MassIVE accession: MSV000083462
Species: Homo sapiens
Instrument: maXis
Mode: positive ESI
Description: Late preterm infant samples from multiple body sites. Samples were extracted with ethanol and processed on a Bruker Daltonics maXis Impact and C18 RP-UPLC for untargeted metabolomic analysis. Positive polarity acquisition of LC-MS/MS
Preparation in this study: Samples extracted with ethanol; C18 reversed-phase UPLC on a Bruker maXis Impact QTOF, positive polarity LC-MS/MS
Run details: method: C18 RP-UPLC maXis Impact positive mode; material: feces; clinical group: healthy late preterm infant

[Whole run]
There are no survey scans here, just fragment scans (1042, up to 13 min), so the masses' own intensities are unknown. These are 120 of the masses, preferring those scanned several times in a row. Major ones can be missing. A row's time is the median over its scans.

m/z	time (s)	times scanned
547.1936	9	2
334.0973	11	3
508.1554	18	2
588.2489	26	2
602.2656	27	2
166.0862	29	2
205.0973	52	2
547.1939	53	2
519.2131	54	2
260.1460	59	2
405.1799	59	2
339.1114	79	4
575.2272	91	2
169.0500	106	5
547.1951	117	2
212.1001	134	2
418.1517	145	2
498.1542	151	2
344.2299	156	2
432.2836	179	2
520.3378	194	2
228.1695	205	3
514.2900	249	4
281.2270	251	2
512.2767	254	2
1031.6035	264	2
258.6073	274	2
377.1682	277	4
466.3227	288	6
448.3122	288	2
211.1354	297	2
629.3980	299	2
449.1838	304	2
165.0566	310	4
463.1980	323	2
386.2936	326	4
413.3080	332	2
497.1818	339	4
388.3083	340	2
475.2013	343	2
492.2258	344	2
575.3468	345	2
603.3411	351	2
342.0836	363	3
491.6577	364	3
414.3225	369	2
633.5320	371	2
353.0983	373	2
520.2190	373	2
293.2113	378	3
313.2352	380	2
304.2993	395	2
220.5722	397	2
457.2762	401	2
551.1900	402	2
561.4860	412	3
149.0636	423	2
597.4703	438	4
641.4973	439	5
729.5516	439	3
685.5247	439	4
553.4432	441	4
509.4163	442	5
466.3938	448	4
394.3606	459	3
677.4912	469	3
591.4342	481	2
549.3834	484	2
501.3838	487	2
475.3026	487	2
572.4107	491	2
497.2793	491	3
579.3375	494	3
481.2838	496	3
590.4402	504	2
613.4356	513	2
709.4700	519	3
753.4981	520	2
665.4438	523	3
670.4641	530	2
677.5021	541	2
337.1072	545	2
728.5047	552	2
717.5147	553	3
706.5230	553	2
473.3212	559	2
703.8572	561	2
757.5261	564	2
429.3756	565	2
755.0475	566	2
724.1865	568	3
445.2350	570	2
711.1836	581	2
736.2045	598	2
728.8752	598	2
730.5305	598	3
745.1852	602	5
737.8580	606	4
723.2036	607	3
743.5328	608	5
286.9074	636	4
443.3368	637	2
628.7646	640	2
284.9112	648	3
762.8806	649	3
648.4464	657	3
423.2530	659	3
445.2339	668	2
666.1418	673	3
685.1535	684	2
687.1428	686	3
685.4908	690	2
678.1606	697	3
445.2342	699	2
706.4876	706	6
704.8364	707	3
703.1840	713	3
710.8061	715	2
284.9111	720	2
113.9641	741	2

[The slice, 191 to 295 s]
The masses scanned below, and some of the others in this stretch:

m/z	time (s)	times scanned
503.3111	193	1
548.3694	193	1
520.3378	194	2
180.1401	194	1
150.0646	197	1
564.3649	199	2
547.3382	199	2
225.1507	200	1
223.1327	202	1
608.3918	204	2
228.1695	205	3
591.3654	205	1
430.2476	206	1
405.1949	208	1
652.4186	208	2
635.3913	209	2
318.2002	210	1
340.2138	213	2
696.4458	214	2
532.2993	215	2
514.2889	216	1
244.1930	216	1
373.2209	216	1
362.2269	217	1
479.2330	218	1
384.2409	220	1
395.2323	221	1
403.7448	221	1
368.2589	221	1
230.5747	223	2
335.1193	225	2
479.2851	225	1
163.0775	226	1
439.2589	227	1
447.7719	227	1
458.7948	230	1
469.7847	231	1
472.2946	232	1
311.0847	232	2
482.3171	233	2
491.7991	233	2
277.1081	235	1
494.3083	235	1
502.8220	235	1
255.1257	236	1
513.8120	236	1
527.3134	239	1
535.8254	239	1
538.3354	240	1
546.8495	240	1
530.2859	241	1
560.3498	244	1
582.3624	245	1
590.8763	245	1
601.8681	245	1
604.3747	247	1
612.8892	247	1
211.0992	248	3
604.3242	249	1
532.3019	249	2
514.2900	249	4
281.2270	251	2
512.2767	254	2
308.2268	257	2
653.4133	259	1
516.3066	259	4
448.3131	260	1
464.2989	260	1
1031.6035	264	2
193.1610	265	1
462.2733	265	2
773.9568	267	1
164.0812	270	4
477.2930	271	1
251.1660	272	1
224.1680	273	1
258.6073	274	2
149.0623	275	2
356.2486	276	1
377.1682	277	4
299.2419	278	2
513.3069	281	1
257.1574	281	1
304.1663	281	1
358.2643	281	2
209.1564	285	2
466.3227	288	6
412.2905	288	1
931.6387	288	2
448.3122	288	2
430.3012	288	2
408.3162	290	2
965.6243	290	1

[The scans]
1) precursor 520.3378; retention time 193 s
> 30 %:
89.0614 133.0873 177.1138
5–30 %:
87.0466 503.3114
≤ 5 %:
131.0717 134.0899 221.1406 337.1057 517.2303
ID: Likely undecaethylene glycol, OCCOCCOCCOCCOCCOCCOCCOCCOCCOCCOCCO (C22H46O12, [M+NH4]+). Estimated probability 0.85. Likely class: Organooxygen compounds.
Candidates for C22H46O12 [M+NH4]+, with the chance of each: undecaethylene glycol, OCCOCCOCCOCCOCCOCCOCCOCCOCCOCCOCCO 85%; other 15%
Fragment ions: 89.0614: C4H9O2+ (piece *CCOCCO); 133.0873: C6H13O3+ (piece *CCOCCOCCO); 177.1138: C8H17O4+ (piece *CCOCCOCCOCCO); 221.1406: C10H21O5+ (piece *CCOCCOCCOCCOCCO); 503.3114: C22H47O12+ (NH3 lost)

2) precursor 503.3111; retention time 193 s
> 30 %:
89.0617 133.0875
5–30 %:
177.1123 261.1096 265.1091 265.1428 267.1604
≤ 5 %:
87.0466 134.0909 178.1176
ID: Appears at about the same time as scan 1, and the two masses fit one molecule, C22H46O12, as [M+NH4]+ there and [M+H]+ here. Best structure, with high confidence: undecaethylene glycol, OCCOCCOCCOCCOCCOCCOCCOCCOCCOCCOCCO (C22H46O12, [M+H]+). Estimated probability 0.92. Likely class: Organooxygen compounds.
Candidates for C22H46O12 [M+H]+, with the chance of each: undecaethylene glycol, OCCOCCOCCOCCOCCOCCOCCOCCOCCOCCOCCO 92%; other 8%
Fragment ions: 89.0617: C4H9O2+ (piece *CCOCCO); 133.0875: C6H13O3+ (piece *CCOCCOCCO); 177.1123: C8H17O4+ (piece *CCOCCOCCOCCO); 265.1091: C14H17O5+; 265.1428: C15H21O4+; 267.1604: C15H23O4+

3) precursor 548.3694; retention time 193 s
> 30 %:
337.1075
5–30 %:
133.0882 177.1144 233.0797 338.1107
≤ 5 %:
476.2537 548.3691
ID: Composition C24H54NO12+; not identified further. This scan alone may not settle the call. Some main peaks are unassigned, so the spectrum may be mixed.

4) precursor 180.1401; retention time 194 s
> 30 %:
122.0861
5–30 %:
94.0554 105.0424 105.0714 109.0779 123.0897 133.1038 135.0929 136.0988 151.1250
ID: Composition C11H18NO+; not identified further. This scan alone may not settle the call.

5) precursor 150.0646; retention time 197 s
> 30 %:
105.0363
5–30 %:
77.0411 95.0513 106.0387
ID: Likely formula C7H7N3O ([M+H]+, ion C7H8N3O+). Some main peaks are unassigned, so the spectrum may be mixed.

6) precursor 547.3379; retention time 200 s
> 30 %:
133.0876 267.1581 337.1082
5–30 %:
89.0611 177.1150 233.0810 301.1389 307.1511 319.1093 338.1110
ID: Ion formula probably C24H51O13+. This scan alone may not settle the call. Some main peaks are unassigned, so the spectrum may be mixed.

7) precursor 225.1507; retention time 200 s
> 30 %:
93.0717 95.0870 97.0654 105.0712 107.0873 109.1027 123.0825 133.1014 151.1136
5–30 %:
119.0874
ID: Composition C13H21O3+; not identified further. This scan alone may not settle the call. Estimated probability 0.92.
Fragment ions: 93.0717: C7H9+; 95.0870: C7H11+; 97.0654: C6H9O+; 105.0712: C8H9+; 107.0873: C8H11+; 109.1027: C8H13+; 119.0874: C9H11+; 123.0825: C8H11O+; 133.1014: C10H13+ (C3H8O3 lost); 151.1136: C10H15O+ (C3H6O2 lost)

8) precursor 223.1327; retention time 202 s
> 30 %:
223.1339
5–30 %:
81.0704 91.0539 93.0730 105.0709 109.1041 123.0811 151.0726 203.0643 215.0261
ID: Ion formula probably C13H19O3+. This scan alone may not settle the call.

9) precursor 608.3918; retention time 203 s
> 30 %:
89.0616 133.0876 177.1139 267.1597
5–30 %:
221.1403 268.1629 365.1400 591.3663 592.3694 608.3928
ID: [M+NH4]+ of C26H54O14; best candidate, uncertain: HO-PEG13-OH, OCCOCCOCCOCCOCCOCCOCCOCCOCCOCCOCCOCCOCCO. Estimated probability 0.62. Likely class: Organooxygen compounds.
Candidates for C26H54O14 [M+NH4]+, with the chance of each: HO-PEG13-OH, OCCOCCOCCOCCOCCOCCOCCOCCOCCOCCOCCOCCOCCO 62%; other 38%
Fragment ions: 89.0616: C4H9O2+; 133.0876: C6H13O3+; 177.1139: C8H17O4+; 221.1403: C10H21O5+; 267.1597: C15H23O4+; 591.3663: C26H55O14+ (NH3 lost); 608.3928: C26H58NO14+ precursor

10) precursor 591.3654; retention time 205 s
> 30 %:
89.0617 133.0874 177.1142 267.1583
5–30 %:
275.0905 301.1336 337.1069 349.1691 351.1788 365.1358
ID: Appears at about the same time as scan 9, and the two masses fit one molecule, C26H54O14, as [M+NH4]+ there and [M+H]+ here. [M+H]+ of C26H54O14; best candidate, uncertain: HO-PEG13-OH, OCCOCCOCCOCCOCCOCCOCCOCCOCCOCCOCCOCCOCCO. This scan alone may not settle the call. Estimated probability 0.60.
Candidates for C26H54O14 [M+H]+, with the chance of each: HO-PEG13-OH, OCCOCCOCCOCCOCCOCCOCCOCCOCCOCCOCCOCCOCCO 60%; other 40%
Fragment ions: 89.0617: C4H9O2+; 133.0874: C6H13O3+; 177.1142: C8H17O4+; 267.1583: C15H23O4+; 275.0905: C15H15O5+

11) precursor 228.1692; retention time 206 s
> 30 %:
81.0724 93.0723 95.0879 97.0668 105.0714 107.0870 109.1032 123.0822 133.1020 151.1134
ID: Likely formula C13H22O3 ([M+H]+, ion C13H23O3+). What was isolated is the M+1 isotope of that ion. Estimated probability 0.74.

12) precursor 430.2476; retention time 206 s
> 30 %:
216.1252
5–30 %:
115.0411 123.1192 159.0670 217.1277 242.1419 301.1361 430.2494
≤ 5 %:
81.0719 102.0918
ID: Likely COC(=O)CCC(=O)OCCN1C(C)(C)CC(OC(=O)CCC(=O)OC)CC1(C)C (C21H35NO8, [M+H]+). Estimated probability 0.77. Likely class: Carboxylic acids and derivatives.
Candidates for C21H35NO8 [M+H]+, with the chance of each: COC(=O)CCC(=O)OCCN1C(C)(C)CC(OC(=O)CCC(=O)OC)CC1(C)C 77%; other 23%
Fragment ions: 102.0918: C5H12NO+; 115.0411: C5H7O3+ (piece *C(=O)CCC(=O)OC); 123.1192: C9H15+; 159.0670: C7H11O4+ (piece *CCOC(=O)CCC(=O)OC); 216.1252: C10H18NO4+; 242.1419: C12H20NO4+; 430.2494: C21H36NO8+ precursor

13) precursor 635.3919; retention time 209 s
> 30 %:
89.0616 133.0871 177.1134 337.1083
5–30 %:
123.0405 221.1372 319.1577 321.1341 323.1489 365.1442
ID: Likely HO-PEG14-OH, OCCOCCOCCOCCOCCOCCOCCOCCOCCOCCOCCOCCOCCOCCO (C28H58O15, [M+H]+). Estimated probability 0.78. Likely class: Organooxygen compounds.
Candidates for C28H58O15 [M+H]+, with the chance of each: HO-PEG14-OH, OCCOCCOCCOCCOCCOCCOCCOCCOCCOCCOCCOCCOCCOCCO 78%; other 22%
Fragment ions: 89.0616: C4H9O2+ (piece *CCOCCO); 133.0871: C6H13O3+ (piece *CCOCCOCCO); 177.1134: C8H17O4+ (piece *CCOCCOCCOCCO); 221.1372: C10H21O5+ (piece *CCOCCOCCOCCOCCO); 319.1577: C18H23O5+; 321.1341: C17H21O6+; 323.1489: C17H23O6+

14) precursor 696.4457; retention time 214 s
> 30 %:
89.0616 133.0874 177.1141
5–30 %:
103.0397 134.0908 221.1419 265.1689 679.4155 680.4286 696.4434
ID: [M+NH4]+ of C30H62O16; best candidate, uncertain: HO-PEG15-OH, OCCOCCOCCOCCOCCOCCOCCOCCOCCOCCOCCOCCOCCOCCOCCO. This scan alone may not settle the call. Estimated probability 0.60.
Candidates for C30H62O16 [M+NH4]+, with the chance of each: HO-PEG15-OH, OCCOCCOCCOCCOCCOCCOCCOCCOCCOCCOCCOCCOCCOCCOCCO 60%; other 40%
Fragment ions: 89.0616: C4H9O2+; 103.0397: C4H7O3+; 133.0874: C6H13O3+; 177.1141: C8H17O4+; 679.4155: C30H63O16+ (NH3 lost); 696.4434: C30H66NO16+ precursor

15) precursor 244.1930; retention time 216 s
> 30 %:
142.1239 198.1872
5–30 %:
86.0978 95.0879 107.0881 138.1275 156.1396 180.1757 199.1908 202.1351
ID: Likely formula C13H25NO3 ([M+H]+, ion C13H26NO3+). Estimated probability 0.98. Likely class: Carboxylic acids and derivatives.
Fragment ions: 86.0978: C5H12N+; 95.0879: C7H11+; 138.1275: C9H16N+; 142.1239: C8H16NO+; 156.1396: C9H18NO+ (C4H8O2 lost); 180.1757: C12H22N+ (CH2O2 + H2O lost); 198.1872: C12H24NO+ (CH2O2 lost)

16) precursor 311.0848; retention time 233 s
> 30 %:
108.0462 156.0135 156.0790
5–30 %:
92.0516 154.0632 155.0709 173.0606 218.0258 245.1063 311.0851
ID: [M+H]+ of C12H14N4O4S; best candidate, uncertain: Sulfadimethoxine, COc1cc(NS(=O)(=O)c2ccc(N)cc2)nc(OC)n1. This scan alone may not settle the call. Estimated probability 0.59.
Candidates for C12H14N4O4S [M+H]+, with the chance of each: Sulfadimethoxine, COc1cc(NS(=O)(=O)c2ccc(N)cc2)nc(OC)n1 59%; sulphamoprine, COc1cc(OC)nc(NS(=O)(=O)c2ccc(N)cc2)n1 7%; Sulfadoxine, COc1ncnc(NS(=O)(=O)c2ccc(N)cc2)c1OC 4%; other 30%
Fragment ions: 108.0462: C6H6NO+; 155.0709: C8H11O3+; 156.0135: C6H6NO2S+; 245.1063: C12H13N4O2+ (H2O2S lost); 311.0851: C12H15N4O4S+ precursor

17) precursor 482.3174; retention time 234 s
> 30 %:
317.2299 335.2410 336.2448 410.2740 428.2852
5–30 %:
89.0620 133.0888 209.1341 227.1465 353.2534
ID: Ion formula probably C26H44NO7+. Estimated probability 0.54.
Candidates for C26H43NO7 [M+H]+, with the chance of each: CC(CCC(=O)NCC(=O)O)C1CCC2C3C(O)C(O)C4CC(O)CCC4(C)C3CC(O)C12C (in silico) 7%; CC(CCC(=O)NCC(=O)O)C1CCC2C3C(O)CC4C(O)C(O)CCC4(C)C3CC(O)C12C 5%; other 88%
Fragment ions: 209.1341: C16H17+; 227.1465: C16H19O+; 317.2299: C24H29+; 410.2740: C26H36NO3+; 428.2852: C26H38NO4+ (3 H2O lost)

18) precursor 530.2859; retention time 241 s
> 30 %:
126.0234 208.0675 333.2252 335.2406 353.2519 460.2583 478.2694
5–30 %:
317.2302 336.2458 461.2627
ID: Composition C26H44NO8S+; not identified further. Estimated probability 0.95. Likely class: Steroids and steroid derivatives.
Fragment ions: 126.0234: C2H8NO3S+

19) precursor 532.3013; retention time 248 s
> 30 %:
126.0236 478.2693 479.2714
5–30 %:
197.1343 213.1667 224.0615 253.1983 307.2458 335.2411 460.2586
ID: Likely formula C26H45NO8S ([M+H]+, ion C26H46NO8S+). Estimated probability 0.93. Likely class: Steroids and steroid derivatives.
Candidates for C26H45NO8S [M+H]+, with the chance of each: CC(CC(O)C(=O)NCCS(=O)(=O)O)C1CCC2C3C(O)CC4CC(O)CCC4(C)C3CC(O)C12C 45%; CC(CC(O)C(=O)NCCS(=O)(=O)O)C1CC(O)C2C3C(O)CC4CC(O)CCC4(C)C3CCC12C 7%; other 48%
Fragment ions: 126.0236: C2H8NO3S+; 197.1343: C15H17+; 224.0615: C7H14NO5S+; 460.2586: C26H38NO4S+; 478.2693: C26H40NO5S+ (3 H2O lost)

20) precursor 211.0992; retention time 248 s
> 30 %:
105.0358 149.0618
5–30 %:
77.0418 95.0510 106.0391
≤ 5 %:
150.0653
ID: Tentatively 2-(2-Hydroxyethoxy)ethyl benzoate, O=C(OCCOCCO)c1ccccc1 or a related isomer (C11H14O4, [M+H]+). Estimated probability 0.52. Likely class: Benzene and substituted derivatives.
Candidates for C11H14O4 [M+H]+, with the chance of each: 2-(2-Hydroxyethoxy)ethyl benzoate, O=C(OCCOCCO)c1ccccc1 41%; other 59%
Fragment ions: 95.0510: C6H7O+; 105.0358: C7H5O+; 149.0618: C9H9O2+ (C2H6O2 lost)

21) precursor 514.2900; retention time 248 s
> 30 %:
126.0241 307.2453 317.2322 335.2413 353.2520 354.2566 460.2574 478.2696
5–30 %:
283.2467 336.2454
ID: Tentatively 7-oxo-taurodeoxycholate, CC(CCC(=O)NCCS(=O)(=O)O)C1CCC2C3C(=O)CC4CC(O)CCC4(C)C3CC(O)C12C or a related isomer (C26H43NO7S, [M+H]+). Estimated probability 0.51. Likely class: Steroids and steroid derivatives.
Candidates for C26H43NO7S [M+H]+, with the chance of each: 7-oxo-taurodeoxycholate, CC(CCC(=O)NCCS(=O)(=O)O)C1CCC2C3C(=O)CC4CC(O)CCC4(C)C3CC(O)C12C 25%; CC(CCC(=O)NCCS(=O)(=O)O)C1CCC23C4C(CC(O)C12C)C1(C)CCC(O)CC1CC43O 7%; CC(CCC(=O)NCCS(=O)(=O)O)C1CCC2C3C(=O)C(O)C4CC(O)CCC4(C)C3CCC12C (in silico) 3%; other 65%
Fragment ions: 126.0241: C2H8NO3S+; 460.2574: C26H38NO4S+ (3 H2O lost); 478.2696: C26H40NO5S+ (2 H2O lost)

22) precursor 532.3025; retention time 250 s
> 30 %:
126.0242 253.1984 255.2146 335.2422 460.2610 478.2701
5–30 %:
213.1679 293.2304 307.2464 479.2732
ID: Likely formula C26H45NO8S ([M+H]+, ion C26H46NO8S+). Estimated probability 0.89. Likely class: Steroids and steroid derivatives.
Candidates for C26H45NO8S [M+H]+, with the chance of each: CC(CC(O)C(=O)NCCS(=O)(=O)O)C1CCC2C3C(O)CC4CC(O)CCC4(C)C3CC(O)C12C 45%; CC(CC(O)C(=O)NCCS(=O)(=O)O)C1CC(O)C2C3C(O)CC4CC(O)CCC4(C)C3CCC12C 7%; other 48%
Fragment ions: 126.0242: C2H8NO3S+; 213.1679: C13H25S+; 478.2701: C26H40NO5S+ (3 H2O lost)

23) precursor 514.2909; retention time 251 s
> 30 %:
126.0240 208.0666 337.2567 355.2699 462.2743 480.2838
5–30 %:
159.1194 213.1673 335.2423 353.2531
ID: Ion formula probably C26H44NO7S+. Estimated probability 0.72. Likely class: Steroids and steroid derivatives.
Fragment ions: 126.0240: C2H8NO3S+; 208.0666: C7H14NO4S+; 355.2699: C21H39O2S+

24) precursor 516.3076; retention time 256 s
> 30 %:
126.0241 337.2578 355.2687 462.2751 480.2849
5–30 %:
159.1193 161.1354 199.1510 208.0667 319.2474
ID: Likely taurohyocholic acid, CC(CCC(=O)NCCS(=O)(=O)O)C1CCC2C3C(O)C(O)C4CC(O)CCC4(C)C3CCC12C (C26H45NO7S, [M+H]+). Estimated probability 0.73. Likely class: Steroids and steroid derivatives.
Candidates for C26H45NO7S [M+H]+, with the chance of each: taurohyocholic acid, CC(CCC(=O)NCCS(=O)(=O)O)C1CCC2C3C(O)C(O)C4CC(O)CCC4(C)C3CCC12C 73%; other 27%
Fragment ions: 126.0241: C2H8NO3S+; 161.1354: C9H21S+; 208.0667: C7H14NO4S+ (piece *C(C)CCC(=O)NCCS(=O)(=O)O); 462.2751: C26H40NO4S+ (3 H2O lost); 480.2849: C26H42NO5S+ (2 H2O lost)

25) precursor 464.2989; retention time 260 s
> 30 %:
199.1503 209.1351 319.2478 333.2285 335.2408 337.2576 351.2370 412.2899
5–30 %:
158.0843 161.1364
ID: Composition C26H42NO6+; not identified further. Estimated probability 0.91.
Candidates for C26H41NO6 [M+H]+, with the chance of each: 7-oxo-glycodeoxycholate, CC(CCC(=O)NCC(=O)O)C1CCC2C3C(=O)CC4CC(O)CCC4(C)C3CC(O)C12C 15%; other 85%
Fragment ions: 199.1503: C15H19+; 209.1351: C16H17+; 319.2478: C17H35O5+; 333.2285: C17H33O6+; 351.2370: C24H31O2+

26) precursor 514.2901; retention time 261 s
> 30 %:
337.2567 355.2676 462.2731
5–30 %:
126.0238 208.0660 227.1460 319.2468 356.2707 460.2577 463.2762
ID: Ion formula probably C26H44NO7S+. Estimated probability 0.85. Likely class: Steroids and steroid derivatives. This scan alone may not settle the call.
Fragment ions: 126.0238: C2H8NO3S+; 208.0660: C7H14NO4S+; 460.2577: C26H38NO4S+ (3 H2O lost)

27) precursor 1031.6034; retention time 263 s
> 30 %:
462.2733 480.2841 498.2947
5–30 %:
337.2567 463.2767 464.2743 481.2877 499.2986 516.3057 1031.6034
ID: Ion formula probably C52H91N2O14S2+. This scan alone may not settle the call. Estimated probability 0.89.

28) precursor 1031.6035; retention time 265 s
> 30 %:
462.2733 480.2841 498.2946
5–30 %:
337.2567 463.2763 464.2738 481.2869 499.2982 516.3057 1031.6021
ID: Ion formula probably C52H91N2O14S2+. This scan alone may not settle the call. Estimated probability 0.85.

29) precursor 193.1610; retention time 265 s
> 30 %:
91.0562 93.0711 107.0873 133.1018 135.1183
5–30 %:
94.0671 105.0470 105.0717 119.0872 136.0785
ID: Composition C13H21O+; not identified further. Estimated probability 0.99.
Fragment ions: 91.0562: C7H7+; 93.0711: C7H9+; 105.0717: C8H9+ (C5H12O lost); 107.0873: C8H11+ (C5H10O lost); 119.0872: C9H11+ (C4H10O lost); 133.1018: C10H13+ (C3H8O lost); 135.1183: C10H15+ (C3H6O lost)

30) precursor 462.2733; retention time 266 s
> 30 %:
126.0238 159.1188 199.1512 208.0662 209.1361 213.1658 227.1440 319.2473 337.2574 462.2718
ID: Ion formula probably C26H40NO4S+. Estimated probability 0.64.
Fragment ions: 126.0238: C2H8NO3S+; 159.1188: C12H15+; 208.0662: C7H14NO4S+; 227.1440: C16H19O+; 462.2718: C26H40NO4S+ precursor

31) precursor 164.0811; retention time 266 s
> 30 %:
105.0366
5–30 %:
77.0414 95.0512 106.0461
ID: Ion formula probably C10H11O2+. What was isolated is the M+1 isotope of that ion.

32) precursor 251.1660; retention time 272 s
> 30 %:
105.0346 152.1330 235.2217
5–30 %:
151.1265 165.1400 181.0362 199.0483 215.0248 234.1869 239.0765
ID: Ion formula probably C15H23O3+. Another ion of the same compound would help confirm this. Some main peaks are unassigned, so the spectrum may be mixed.

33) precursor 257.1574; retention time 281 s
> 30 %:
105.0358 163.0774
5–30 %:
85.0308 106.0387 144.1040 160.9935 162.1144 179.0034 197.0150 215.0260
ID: Composition C17H21O2+; not identified further. Estimated probability 0.98.
Fragment ions: 105.0358: C7H5O+; 163.0774: C10H11O2+ (C7H10 lost)

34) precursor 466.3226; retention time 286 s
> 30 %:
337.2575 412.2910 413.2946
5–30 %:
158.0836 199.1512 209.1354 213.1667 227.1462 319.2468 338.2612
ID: Likely glycocholic acid, CC(CCC(=O)NCC(=O)O)C1CCC2C3C(O)CC4CC(O)CCC4(C)C3CC(O)C12C (C26H43NO6, [M+H]+). Estimated probability 0.89. Likely class: Steroids and steroid derivatives.
Candidates for C26H43NO6 [M+H]+, with the chance of each: glycocholic acid, CC(CCC(=O)NCC(=O)O)C1CCC2C3C(O)CC4CC(O)CCC4(C)C3CC(O)C12C 89%; other 11%
Fragment ions: 158.0836: C7H12NO3+ (piece *C(C)CCC(=O)NCC(=O)O); 199.1512: C15H19+; 209.1354: C16H17+; 213.1667: C16H21+; 227.1462: C16H19O+; 412.2910: C26H38NO3+ (3 H2O lost)

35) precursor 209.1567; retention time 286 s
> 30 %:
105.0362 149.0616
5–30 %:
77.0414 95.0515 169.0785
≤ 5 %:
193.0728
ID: Ion formula probably C13H21O2+. This scan alone may not settle the call. Some main peaks are unassigned, so the spectrum may be mixed.

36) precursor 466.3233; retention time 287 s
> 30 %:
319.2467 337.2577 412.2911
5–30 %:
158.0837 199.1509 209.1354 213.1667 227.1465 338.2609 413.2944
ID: Likely glycocholic acid, CC(CCC(=O)NCC(=O)O)C1CCC2C3C(O)CC4CC(O)CCC4(C)C3CC(O)C12C (C26H43NO6, [M+H]+). Estimated probability 0.89. Likely class: Steroids and steroid derivatives.
Candidates for C26H43NO6 [M+H]+, with the chance of each: glycocholic acid, CC(CCC(=O)NCC(=O)O)C1CCC2C3C(O)CC4CC(O)CCC4(C)C3CC(O)C12C 89%; other 11%
Fragment ions: 158.0837: C7H12NO3+ (piece *C(C)CCC(=O)NCC(=O)O); 199.1509: C15H19+; 209.1354: C16H17+; 213.1667: C16H21+; 227.1465: C16H19O+; 412.2911: C26H38NO3+ (3 H2O lost)

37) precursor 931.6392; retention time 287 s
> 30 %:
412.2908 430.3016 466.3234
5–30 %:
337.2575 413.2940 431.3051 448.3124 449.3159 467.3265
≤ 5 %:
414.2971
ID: Elutes with scan 34, and the two masses fit one molecule, C26H43NO6, as [M+H]+ there and [2M+H]+ here. [2M+H]+ of C26H43NO6; probably glycocholic acid, CC(CCC(=O)NCC(=O)O)C1CCC2C3C(O)CC4CC(O)CCC4(C)C3CC(O)C12C or a near isomer. Another ion of the same compound would help confirm this. Estimated probability 0.73.
Fragment ions: 448.3124: C26H42NO5+; 466.3234: C26H44NO6+

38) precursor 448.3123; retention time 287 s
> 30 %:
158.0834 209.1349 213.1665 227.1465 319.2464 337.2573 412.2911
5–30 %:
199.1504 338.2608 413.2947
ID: Comes out with scan 34, and the two masses fit one molecule, C26H43NO6, as [M+H]+ there and [M+H-H2O]+ here. [M+H-H2O]+ of C26H43NO6; best candidate, uncertain: glycocholic acid, CC(CCC(=O)NCC(=O)O)C1CCC2C3C(O)CC4CC(O)CCC4(C)C3CC(O)C12C. Estimated probability 0.65. Likely class: Steroids and steroid derivatives. This scan alone may not settle the call.
Candidates for C26H43NO6 [M+H-H2O]+, with the chance of each: glycocholic acid, CC(CCC(=O)NCC(=O)O)C1CCC2C3C(O)CC4CC(O)CCC4(C)C3CC(O)C12C 65%; CC(CCC(=O)NCC(=O)O)C1CCC2C3(O)CCC4CC(O)CCC4(C)C3CC(O)C12C 3%; other 32%
Fragment ions: 158.0834: C7H12NO3+; 199.1504: C15H19+; 209.1349: C16H17+; 213.1665: C16H21+; 227.1465: C16H19O+; 337.2573: C24H33O+; 412.2911: C26H38NO3+ (2 H2O lost)

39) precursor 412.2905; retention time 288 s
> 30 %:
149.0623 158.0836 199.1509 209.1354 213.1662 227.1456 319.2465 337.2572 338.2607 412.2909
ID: Composition C26H38NO3+; not identified further. Estimated probability 0.99. Likely class: Steroids and steroid derivatives. Possibly formed in the source.
Fragment ions: 149.0623: C9H9O2+; 158.0836: C7H12NO3+; 199.1509: C15H19+; 209.1354: C16H17+; 213.1662: C16H21+; 227.1456: C16H19O+; 319.2465: C24H31+ (C2H7NO3 lost); 337.2572: C24H33O+ (C2H5NO2 lost); 412.2909: C26H38NO3+ precursor

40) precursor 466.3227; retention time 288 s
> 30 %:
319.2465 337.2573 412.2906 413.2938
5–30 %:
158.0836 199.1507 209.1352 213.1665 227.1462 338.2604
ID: Likely glycocholic acid, CC(CCC(=O)NCC(=O)O)C1CCC2C3C(O)CC4CC(O)CCC4(C)C3CC(O)C12C (C26H43NO6, [M+H]+). Estimated probability 0.89. Likely class: Steroids and steroid derivatives.
Candidates for C26H43NO6 [M+H]+, with the chance of each: glycocholic acid, CC(CCC(=O)NCC(=O)O)C1CCC2C3C(O)CC4CC(O)CCC4(C)C3CC(O)C12C 89%; other 11%
Fragment ions: 158.0836: C7H12NO3+ (piece *C(C)CCC(=O)NCC(=O)O); 199.1507: C15H19+; 209.1352: C16H17+; 213.1665: C16H21+; 227.1462: C16H19O+; 412.2906: C26H38NO3+ (3 H2O lost)

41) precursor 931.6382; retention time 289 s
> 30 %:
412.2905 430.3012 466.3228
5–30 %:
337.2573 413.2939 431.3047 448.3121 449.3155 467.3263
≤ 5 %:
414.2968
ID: Appears at about the same time as scan 34, and the two masses fit one molecule, C26H43NO6, as [M+H]+ there and [2M+H]+ here. Tentatively glycocholic acid, CC(CCC(=O)NCC(=O)O)C1CCC2C3C(O)CC4CC(O)CCC4(C)C3CC(O)C12C or a related isomer (C26H43NO6, [2M+H]+). Another ion of the same compound would help confirm this. Estimated probability 0.52.
Fragment ions: 448.3121: C26H42NO5+; 466.3228: C26H44NO6+

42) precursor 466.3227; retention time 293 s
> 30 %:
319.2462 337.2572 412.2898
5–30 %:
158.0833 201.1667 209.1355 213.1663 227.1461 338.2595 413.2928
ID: Likely glycocholic acid, CC(CCC(=O)NCC(=O)O)C1CCC2C3C(O)CC4CC(O)CCC4(C)C3CC(O)C12C (C26H43NO6, [M+H]+). Estimated probability 0.88. Likely class: Steroids and steroid derivatives.
Candidates for C26H43NO6 [M+H]+, with the chance of each: glycocholic acid, CC(CCC(=O)NCC(=O)O)C1CCC2C3C(O)CC4CC(O)CCC4(C)C3CC(O)C12C 88%; other 12%
Fragment ions: 158.0833: C7H12NO3+ (piece *C(C)CCC(=O)NCC(=O)O); 201.1667: C15H21+; 209.1355: C16H17+; 213.1663: C16H21+; 227.1461: C16H19O+; 412.2898: C26H38NO3+ (3 H2O lost)

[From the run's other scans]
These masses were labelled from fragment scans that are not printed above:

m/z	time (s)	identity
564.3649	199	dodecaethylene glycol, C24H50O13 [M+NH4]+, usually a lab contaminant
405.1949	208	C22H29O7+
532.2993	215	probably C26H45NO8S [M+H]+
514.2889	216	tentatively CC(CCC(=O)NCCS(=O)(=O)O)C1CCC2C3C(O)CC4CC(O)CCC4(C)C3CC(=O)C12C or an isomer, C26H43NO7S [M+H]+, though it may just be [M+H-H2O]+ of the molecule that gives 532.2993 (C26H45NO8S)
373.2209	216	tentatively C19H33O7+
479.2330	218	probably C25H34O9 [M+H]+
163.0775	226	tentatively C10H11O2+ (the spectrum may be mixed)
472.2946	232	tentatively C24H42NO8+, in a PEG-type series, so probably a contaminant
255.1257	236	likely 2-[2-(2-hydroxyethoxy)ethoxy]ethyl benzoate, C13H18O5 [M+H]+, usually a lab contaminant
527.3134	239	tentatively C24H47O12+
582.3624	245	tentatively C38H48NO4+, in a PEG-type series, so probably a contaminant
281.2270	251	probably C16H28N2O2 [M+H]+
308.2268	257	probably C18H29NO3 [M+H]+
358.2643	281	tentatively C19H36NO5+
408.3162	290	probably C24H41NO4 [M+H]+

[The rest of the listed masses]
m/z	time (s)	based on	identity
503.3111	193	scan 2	undecaethylene glycol, C22H46O12 [M+H]+, usually a lab contaminant
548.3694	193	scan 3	probably C24H54NO12+ (the spectrum may be mixed)
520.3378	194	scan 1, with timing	probably [M+NH4]+ of the molecule that gives 503.3111 (undecaethylene glycol), usually a lab contaminant
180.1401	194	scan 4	probably C11H18NO+
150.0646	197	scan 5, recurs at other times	probably C7H7N3O [M+H]+ (the spectrum may be mixed) (perhaps background, or a peak's tail)
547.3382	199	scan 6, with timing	probably [M+H]+ of the molecule that gives 564.3649 (dodecaethylene glycol), usually a lab contaminant
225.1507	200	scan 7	probably C13H21O3+
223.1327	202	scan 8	tentatively C13H19O3+
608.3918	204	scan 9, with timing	probably [M+NH4]+ of the molecule that gives 591.3654 (tentatively HO-PEG13-OH), usually a lab contaminant
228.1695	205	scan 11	perhaps an isotope peak of C13H23O3+
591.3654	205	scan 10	tentatively HO-PEG13-OH, C26H54O14 [M+H]+, usually a lab contaminant
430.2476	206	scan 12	likely COC(=O)CCC(=O)OCCN1C(C)(C)CC(OC(=O)CCC(=O)OC)CC1(C)C, C21H35NO8 [M+H]+, usually a lab contaminant
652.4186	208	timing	probably [M+NH4]+ of the molecule that gives 635.3913 (likely HO-PEG14-OH), usually a lab contaminant
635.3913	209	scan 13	likely HO-PEG14-OH, C28H58O15 [M+H]+, usually a lab contaminant
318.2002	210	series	probably an ethoxylated polymer, in a series with steps of C2H4O
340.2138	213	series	probably an ethoxylated polymer, in a series with steps of C2H4O
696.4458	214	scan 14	tentatively HO-PEG15-OH, C30H62O16 [M+NH4]+, usually a lab contaminant
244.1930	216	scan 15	probably C13H25NO3 [M+H]+
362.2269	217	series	probably an ethoxylated polymer, in a series with steps of C2H4O
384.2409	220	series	probably an ethoxylated polymer, in a series with steps of C2H4O
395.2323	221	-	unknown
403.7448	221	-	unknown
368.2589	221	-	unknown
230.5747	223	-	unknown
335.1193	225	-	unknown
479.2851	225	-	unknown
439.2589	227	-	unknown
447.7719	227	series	probably an ethoxylated polymer, in a series with steps of C2H4O
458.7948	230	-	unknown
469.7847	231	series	probably an ethoxylated polymer, in a series with steps of C2H4O
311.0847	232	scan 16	tentatively Sulfadimethoxine, C12H14N4O4S [M+H]+, often an added standard
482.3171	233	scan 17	tentatively C26H44NO7+
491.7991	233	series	probably an ethoxylated polymer, in a series with steps of C2H4O
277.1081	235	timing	probably [M+Na]+ of the molecule that gives 255.1257 (likely 2-[2-(2-hydroxyethoxy)ethoxy]ethyl benzoate), usually a lab contaminant
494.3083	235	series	probably an ethoxylated polymer, in a series with steps of C2H4O
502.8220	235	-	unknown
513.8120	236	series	probably an ethoxylated polymer, in a series with steps of C2H4O
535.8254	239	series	probably an ethoxylated polymer, in a series with steps of C2H4O
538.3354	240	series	probably an ethoxylated polymer, in a series with steps of C2H4O
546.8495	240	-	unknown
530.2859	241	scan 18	C26H44NO8S+
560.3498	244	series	probably an ethoxylated polymer, in a series with steps of C2H4O
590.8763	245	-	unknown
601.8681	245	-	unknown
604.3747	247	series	probably an ethoxylated polymer, in a series with steps of C2H4O
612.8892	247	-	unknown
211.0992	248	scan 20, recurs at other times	tentatively 2-(2-Hydroxyethoxy)ethyl benzoate or an isomer, C11H14O4 [M+H]+, usually a lab contaminant (perhaps background, or a peak's tail)
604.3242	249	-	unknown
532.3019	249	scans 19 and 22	probably C26H45NO8S [M+H]+
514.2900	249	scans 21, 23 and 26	tentatively 7-oxo-taurodeoxycholate or an isomer, C26H43NO7S [M+H]+
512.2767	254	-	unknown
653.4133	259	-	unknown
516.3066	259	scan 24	likely taurohyocholic acid, C26H45NO7S [M+H]+
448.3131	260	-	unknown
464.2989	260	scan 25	C26H42NO6+
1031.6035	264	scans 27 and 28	tentatively C52H91N2O14S2+
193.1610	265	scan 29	C13H21O+
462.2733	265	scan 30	tentatively C26H40NO4S+
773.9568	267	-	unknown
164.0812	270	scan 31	perhaps an isotope peak of C10H11O2+
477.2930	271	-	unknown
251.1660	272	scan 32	tentatively C15H23O3+ (the spectrum may be mixed)
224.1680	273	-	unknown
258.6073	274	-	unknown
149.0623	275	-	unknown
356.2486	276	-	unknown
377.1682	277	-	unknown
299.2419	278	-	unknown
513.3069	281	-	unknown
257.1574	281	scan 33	C17H21O2+
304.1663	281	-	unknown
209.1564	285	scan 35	tentatively C13H21O2+ (the spectrum may be mixed)
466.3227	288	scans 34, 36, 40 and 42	likely glycocholic acid, C26H43NO6 [M+H]+
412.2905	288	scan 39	C26H38NO3+
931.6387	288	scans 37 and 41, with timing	probably [2M+H]+ of the molecule that gives 466.3227 (likely glycocholic acid)
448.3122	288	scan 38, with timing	probably [M+H-H2O]+ of the molecule that gives 466.3227 (likely glycocholic acid)
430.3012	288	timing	probably [M+H-2H2O]+ of the molecule that gives 466.3227 (likely glycocholic acid)
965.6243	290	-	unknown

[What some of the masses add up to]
- At 193 s, 2 masses probably come from one molecule, undecaethylene glycol (C22H46O12), usually a lab contaminant: 503.3111 [M+H]+ and 520.3378 [M+NH4]+.
- At 199 s, 2 masses probably come from one molecule, dodecaethylene glycol (C24H50O13), usually a lab contaminant: 564.3649 [M+NH4]+ and 547.3382 [M+H]+.
- At 205 s, 2 masses probably come from one molecule, tentatively HO-PEG13-OH (C26H54O14), usually a lab contaminant: 591.3654 [M+H]+ and 608.3918 [M+NH4]+.
- At 209 s, 2 masses probably come from one molecule, likely HO-PEG14-OH (C28H58O15), usually a lab contaminant: 635.3913 [M+H]+ and 652.4186 [M+NH4]+.
- At 236 s, 2 masses probably come from one molecule, likely 2-[2-(2-hydroxyethoxy)ethoxy]ethyl benzoate (C13H18O5), usually a lab contaminant: 255.1257 [M+H]+ and 277.1081 [M+Na]+.
- At 288 s, 4 masses probably come from one molecule, likely glycocholic acid (C26H43NO6): 466.3227 [M+H]+, 448.3122 [M+H-H2O]+, 430.3012 [M+H-2H2O]+ and 931.6387 [2M+H]+.